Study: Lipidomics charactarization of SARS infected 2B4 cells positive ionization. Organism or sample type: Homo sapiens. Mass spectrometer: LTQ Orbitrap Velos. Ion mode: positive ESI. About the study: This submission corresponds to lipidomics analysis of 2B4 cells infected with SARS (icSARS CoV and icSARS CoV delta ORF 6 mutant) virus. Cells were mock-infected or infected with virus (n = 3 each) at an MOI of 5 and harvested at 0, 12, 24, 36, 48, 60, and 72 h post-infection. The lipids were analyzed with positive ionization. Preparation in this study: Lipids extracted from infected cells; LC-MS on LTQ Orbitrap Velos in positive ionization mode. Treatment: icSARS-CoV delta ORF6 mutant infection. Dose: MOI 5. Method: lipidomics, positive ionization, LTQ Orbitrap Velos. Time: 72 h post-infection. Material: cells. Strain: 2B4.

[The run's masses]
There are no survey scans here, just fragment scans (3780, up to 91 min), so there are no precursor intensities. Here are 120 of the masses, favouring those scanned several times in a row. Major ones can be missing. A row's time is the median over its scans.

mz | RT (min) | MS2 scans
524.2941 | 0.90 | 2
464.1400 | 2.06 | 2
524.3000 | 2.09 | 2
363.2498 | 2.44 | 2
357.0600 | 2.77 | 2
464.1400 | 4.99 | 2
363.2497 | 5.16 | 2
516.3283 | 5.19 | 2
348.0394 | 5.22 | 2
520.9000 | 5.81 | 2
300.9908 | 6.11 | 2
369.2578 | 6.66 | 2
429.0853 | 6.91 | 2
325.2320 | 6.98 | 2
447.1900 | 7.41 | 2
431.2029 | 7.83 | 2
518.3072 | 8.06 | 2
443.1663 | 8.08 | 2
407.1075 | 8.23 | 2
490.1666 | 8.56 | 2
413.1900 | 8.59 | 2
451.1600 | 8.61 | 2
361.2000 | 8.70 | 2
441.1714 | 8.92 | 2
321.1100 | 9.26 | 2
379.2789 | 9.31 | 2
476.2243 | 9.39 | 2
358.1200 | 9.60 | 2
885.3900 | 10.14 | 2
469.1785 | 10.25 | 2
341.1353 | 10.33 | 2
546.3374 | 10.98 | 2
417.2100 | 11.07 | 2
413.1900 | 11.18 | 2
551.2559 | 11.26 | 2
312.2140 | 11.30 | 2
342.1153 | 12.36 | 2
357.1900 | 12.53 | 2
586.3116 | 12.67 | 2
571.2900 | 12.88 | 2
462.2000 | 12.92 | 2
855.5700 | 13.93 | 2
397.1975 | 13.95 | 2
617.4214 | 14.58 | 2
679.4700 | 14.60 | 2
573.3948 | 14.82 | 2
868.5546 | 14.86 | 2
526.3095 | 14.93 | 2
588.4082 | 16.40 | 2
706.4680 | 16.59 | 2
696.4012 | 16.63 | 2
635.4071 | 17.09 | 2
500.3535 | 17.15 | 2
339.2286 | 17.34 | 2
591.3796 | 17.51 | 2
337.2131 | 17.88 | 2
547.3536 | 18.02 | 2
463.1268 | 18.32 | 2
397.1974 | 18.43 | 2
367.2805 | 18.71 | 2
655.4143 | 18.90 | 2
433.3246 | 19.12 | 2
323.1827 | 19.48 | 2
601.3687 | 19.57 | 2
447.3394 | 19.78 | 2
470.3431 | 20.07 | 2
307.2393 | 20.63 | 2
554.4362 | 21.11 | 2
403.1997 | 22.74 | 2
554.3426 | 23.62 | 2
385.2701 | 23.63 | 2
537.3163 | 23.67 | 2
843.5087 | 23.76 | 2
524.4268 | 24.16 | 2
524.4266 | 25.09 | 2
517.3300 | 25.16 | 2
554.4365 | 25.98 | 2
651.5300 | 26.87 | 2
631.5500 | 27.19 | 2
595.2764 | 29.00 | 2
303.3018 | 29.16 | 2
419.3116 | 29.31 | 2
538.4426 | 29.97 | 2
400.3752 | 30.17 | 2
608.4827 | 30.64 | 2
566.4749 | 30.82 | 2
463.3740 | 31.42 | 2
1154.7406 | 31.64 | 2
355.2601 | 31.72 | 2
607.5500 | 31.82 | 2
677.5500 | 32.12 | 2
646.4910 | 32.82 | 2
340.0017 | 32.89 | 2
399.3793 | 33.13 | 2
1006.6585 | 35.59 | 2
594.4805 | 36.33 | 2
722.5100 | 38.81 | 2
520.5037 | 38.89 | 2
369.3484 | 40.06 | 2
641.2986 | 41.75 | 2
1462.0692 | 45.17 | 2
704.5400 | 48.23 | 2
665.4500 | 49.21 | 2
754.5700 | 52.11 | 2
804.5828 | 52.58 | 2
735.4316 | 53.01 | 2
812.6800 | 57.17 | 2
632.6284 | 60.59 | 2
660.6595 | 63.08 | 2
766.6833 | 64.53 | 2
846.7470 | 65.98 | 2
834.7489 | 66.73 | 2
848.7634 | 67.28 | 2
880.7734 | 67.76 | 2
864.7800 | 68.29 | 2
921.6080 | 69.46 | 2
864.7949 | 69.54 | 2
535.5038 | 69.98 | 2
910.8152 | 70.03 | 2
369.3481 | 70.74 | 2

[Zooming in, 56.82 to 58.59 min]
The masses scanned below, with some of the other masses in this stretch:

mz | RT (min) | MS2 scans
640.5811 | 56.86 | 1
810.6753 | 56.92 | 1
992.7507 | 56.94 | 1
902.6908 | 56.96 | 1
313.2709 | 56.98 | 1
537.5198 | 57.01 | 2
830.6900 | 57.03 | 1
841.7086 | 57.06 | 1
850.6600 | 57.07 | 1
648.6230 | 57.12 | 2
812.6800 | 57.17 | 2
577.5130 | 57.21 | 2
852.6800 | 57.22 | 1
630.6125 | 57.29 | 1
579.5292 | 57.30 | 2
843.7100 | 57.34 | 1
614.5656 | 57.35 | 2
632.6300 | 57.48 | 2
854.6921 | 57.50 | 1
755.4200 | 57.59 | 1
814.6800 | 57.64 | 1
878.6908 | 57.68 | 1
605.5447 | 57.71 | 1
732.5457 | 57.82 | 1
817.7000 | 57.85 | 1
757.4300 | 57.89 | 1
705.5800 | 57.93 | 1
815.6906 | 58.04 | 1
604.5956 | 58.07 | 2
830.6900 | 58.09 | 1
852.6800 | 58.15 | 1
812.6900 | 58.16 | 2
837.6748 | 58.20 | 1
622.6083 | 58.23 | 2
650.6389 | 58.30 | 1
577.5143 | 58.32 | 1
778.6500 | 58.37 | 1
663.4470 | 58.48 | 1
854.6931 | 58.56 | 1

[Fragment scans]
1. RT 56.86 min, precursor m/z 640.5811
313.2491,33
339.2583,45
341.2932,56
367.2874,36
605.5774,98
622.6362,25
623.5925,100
Ion formula C39H78NO5+; adduct and structure open. This scan alone may not settle the call.

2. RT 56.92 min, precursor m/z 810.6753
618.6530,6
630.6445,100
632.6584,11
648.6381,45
Best ion formula, uncertain: C48H92NO8+. This scan alone may not settle the call.

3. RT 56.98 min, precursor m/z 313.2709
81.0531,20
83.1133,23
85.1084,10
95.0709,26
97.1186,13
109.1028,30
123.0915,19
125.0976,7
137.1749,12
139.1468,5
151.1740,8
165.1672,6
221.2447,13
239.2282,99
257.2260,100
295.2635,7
Ion formula C19H37O3+; adduct and structure open. This scan alone may not settle the call. Much of the strong signal is not assigned to this ion.

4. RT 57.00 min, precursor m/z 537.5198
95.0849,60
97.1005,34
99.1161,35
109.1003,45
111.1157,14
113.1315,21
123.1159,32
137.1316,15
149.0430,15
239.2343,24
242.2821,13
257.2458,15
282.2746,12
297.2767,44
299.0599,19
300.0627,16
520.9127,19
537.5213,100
Low-mass fragments fit 137.1316 C10H17+, 123.1159 C9H15+, 113.1315 C8H17+, 111.1157 C8H15+, 109.1003 C8H13+, 99.1161 C7H15+, 97.1005 C7H13+, 95.0849 C7H11+. No confident formula. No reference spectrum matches.

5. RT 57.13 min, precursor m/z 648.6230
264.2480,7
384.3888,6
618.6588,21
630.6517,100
Likely inorganic or metal-containing ion. Estimated probability 0.80.

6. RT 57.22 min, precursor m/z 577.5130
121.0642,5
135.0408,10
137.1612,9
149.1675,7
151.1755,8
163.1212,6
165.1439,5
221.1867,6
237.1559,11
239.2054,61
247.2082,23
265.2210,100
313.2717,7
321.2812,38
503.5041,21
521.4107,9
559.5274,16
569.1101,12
Ion formula C37H69O4+; adduct and structure open. This scan alone may not settle the call.

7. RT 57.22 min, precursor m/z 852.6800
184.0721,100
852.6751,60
Likely formula C50H94NO7P ([M+H]+, ion C50H95NO7P+). This scan alone may not settle the call. Estimated probability 0.72.
Peak assignments: 184.0721 = C5H15NO4P+; 852.6751 = C50H95NO7P+ precursor

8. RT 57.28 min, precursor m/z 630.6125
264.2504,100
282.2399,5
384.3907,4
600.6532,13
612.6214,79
Best ion formula, uncertain: C42H80NO2+. This scan alone may not settle the call. Much of the strong signal is not assigned to this ion.

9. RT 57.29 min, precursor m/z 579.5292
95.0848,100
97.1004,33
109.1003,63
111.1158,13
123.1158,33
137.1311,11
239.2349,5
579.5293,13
Best ion formula, uncertain: C37H71O4+.
Peak assignments: 95.0848 = C7H11+; 97.1004 = C7H13+; 109.1003 = C8H13+; 111.1158 = C8H15+; 123.1158 = C9H15+; 137.1311 = C10H17+; 239.2349 = C16H31O+; 579.5293 = C37H71O4+ precursor

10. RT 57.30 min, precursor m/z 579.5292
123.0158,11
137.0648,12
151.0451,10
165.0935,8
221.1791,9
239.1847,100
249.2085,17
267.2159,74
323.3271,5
Ion formula C37H71O4+; adduct and structure open. This scan alone may not settle the call.

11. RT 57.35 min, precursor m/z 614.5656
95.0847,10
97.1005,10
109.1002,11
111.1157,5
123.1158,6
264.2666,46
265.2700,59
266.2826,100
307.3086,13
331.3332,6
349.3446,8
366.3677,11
Best ion formula, uncertain: C37H76NO5+. This scan alone may not settle the call. Estimated probability 0.66.
Peak assignments: 95.0847 = C7H11+; 97.1005 = C7H13+; 109.1002 = C8H13+; 111.1157 = C8H15+; 123.1158 = C9H15+; 264.2666 = C18H34N+; 266.2826 = C18H36N+; 331.3332 = C24H43+

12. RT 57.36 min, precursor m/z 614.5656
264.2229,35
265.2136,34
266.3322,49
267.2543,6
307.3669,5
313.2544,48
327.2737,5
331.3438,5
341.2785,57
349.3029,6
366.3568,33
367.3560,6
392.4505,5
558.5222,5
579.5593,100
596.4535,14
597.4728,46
Best ion formula, uncertain: C37H76NO5+. This scan alone may not settle the call.

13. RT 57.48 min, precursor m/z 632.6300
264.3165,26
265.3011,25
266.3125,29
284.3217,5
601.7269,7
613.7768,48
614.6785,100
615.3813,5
Ion formula C42H82NO2+; adduct and structure open. This scan alone may not settle the call. Much of the strong signal is not assigned to this ion.

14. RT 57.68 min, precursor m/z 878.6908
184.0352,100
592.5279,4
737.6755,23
Best ion formula, uncertain: C52H97NO7P+. This scan alone may not settle the call. Estimated probability 0.69.
Peak assignments: 184.0352 = C4H11NO5P+; 737.6755 = C50H89O3+

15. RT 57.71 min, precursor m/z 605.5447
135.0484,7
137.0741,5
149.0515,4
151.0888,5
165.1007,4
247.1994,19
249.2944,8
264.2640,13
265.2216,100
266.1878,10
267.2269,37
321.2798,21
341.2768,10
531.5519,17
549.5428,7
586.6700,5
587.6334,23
Ion formula C39H73O4+; adduct and structure open. This scan alone may not settle the call.

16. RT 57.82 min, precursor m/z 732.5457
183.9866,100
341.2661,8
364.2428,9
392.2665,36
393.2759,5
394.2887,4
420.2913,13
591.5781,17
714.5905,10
Candidate ion formulas, none certain: C38H80NNaO8P+ 0.33. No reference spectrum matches.

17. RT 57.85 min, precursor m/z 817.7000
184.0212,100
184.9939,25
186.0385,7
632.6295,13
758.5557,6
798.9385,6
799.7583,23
Best ion formula, uncertain: C47H96N2O6P+. What was isolated is the M+2 isotope of that ion.

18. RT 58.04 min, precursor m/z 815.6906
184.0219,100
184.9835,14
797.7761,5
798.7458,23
Best ion formula, uncertain: C47H96N2O6P+. This scan alone may not settle the call. Much of the strong signal is not assigned to this ion.

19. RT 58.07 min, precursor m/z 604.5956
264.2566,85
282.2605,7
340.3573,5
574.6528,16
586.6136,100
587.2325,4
Best ion formula, uncertain: C40H78NO2+. This scan alone may not settle the call. Much of the strong signal is not assigned to this ion.

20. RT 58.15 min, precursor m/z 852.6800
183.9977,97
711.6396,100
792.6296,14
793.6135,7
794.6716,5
Best ion formula, uncertain: C50H95NO7P+. This scan alone may not settle the call.

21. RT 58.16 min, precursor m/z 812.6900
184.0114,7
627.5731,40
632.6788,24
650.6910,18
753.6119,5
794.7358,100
Best ion formula, uncertain: C48H94NO8+. This scan alone may not settle the call. Much of the strong signal is not assigned to this ion.

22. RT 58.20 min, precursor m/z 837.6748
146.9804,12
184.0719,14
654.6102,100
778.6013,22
Likely the lipid SM 42:1;O2 (C47H95N2O6P, [M+Na]+). Estimated probability 0.81.
Peak assignments: 146.9804 = C2H5NaO4P+; 654.6102 = C42H81NNaO2+; 778.6013 = C44H86NNaO6P+ loss of C3H9N

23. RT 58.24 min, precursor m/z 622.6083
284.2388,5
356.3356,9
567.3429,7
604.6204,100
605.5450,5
Ion formula C40H80NO3+; adduct and structure open. This scan alone may not settle the call. Much of the strong signal is not assigned to this ion.

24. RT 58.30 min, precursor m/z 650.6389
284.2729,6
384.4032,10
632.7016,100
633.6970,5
Ion formula C42H84NO3+; adduct and structure open. This scan alone may not settle the call.

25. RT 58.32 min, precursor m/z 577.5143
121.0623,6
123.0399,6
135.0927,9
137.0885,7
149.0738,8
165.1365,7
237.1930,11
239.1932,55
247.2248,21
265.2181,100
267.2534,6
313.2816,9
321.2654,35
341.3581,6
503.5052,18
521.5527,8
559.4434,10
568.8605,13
Ion formula C37H69O4+; adduct and structure open. This scan alone may not settle the call.

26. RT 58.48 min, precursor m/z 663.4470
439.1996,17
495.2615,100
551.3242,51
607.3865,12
Likely Tris(2,4-di-tert-butylphenyl)phosphate, CC(C)(C)c1ccc(OP(=O)(Oc2ccc(C(C)(C)C)cc2C(C)(C)C)Oc2ccc(C(C)(C)C)cc2C(C)(C)C)c(C(C)(C)C)c1 or a close isomer (C42H63O4P, [M+H]+). Estimated probability 0.75. Class: Organic phosphoric acids and derivatives.
Chance of each structure for C42H63O4P [M+H]+: Tris(2,4-di-tert-butylphenyl)phosphate, CC(C)(C)c1ccc(OP(=O)(Oc2ccc(C(C)(C)C)cc2C(C)(C)C)Oc2ccc(C(C)(C)C)cc2C(C)(C)C)c(C(C)(C)C)c1: 0.40; tris(3,5-ditert-butylphenyl) phosphate, CC(C)(C)c1cc(OP(=O)(Oc2cc(C(C)(C)C)cc(C(C)(C)C)c2)Oc2cc(C(C)(C)C)cc(C(C)(C)C)c2)cc(C(C)(C)C)c1: 0.04; not listed: 0.56
Peak assignments: 439.1996 = C26H32O4P+; 495.2615 = C30H40O4P+; 551.3242 = C34H48O4P+; 607.3865 = C38H56O4P+ loss of C4H8

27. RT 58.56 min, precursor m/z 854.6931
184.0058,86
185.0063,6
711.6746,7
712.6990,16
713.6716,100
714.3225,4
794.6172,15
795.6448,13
Best ion formula, uncertain: C50H97NO7P+. This scan alone may not settle the call.

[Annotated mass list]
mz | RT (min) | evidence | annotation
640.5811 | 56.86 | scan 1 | probably C39H78NO5+
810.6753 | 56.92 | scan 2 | tentatively C48H92NO8+
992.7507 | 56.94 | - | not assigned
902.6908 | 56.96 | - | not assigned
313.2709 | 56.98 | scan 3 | probably C19H37O3+ (the spectrum may be mixed)
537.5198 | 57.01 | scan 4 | not assigned
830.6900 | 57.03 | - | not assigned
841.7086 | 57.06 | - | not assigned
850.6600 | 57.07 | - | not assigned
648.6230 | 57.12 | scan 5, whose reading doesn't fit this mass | not assigned
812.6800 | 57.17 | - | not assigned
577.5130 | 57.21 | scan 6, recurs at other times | probably C37H69O4+ (perhaps background, or a peak's tail)
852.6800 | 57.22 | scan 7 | probably C50H94NO7P [M+H]+
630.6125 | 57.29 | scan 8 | tentatively C42H80NO2+ (the spectrum may be mixed)
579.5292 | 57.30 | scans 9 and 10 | tentatively C37H71O4+
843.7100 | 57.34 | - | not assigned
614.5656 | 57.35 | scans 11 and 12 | tentatively C37H76NO5+
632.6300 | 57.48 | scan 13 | probably C42H82NO2+ (the spectrum may be mixed)
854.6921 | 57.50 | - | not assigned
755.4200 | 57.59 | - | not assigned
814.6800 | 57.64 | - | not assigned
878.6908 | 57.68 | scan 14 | tentatively C52H97NO7P+
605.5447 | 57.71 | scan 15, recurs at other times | probably C39H73O4+ (perhaps background, or a peak's tail)
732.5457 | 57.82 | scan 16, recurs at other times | not assigned (perhaps background, or a peak's tail)
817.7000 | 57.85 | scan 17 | perhaps an isotope peak of C47H96N2O6P+
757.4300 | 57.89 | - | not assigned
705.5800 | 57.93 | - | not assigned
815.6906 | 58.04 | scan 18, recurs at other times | tentatively C47H96N2O6P+ (the spectrum may be mixed) (perhaps background, or a peak's tail)
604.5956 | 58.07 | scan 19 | tentatively C40H78NO2+ (the spectrum may be mixed)
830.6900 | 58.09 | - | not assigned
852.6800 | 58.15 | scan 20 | tentatively C50H95NO7P+
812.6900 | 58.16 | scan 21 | tentatively C48H94NO8+ (the spectrum may be mixed)
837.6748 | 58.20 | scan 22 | likely SM 42:1;O2, C47H95N2O6P [M+Na]+
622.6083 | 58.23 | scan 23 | probably C40H80NO3+ (the spectrum may be mixed)
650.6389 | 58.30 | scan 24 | probably C42H84NO3+
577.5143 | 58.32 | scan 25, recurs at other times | probably C37H69O4+ (perhaps background, or a peak's tail)
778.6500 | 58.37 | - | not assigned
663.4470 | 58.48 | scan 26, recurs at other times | likely Tris(2,4-di-tert-butylphenyl)phosphate or an isomer, C42H63O4P [M+H]+, usually a lab contaminant (perhaps background, or a peak's tail)
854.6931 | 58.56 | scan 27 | tentatively C50H97NO7P+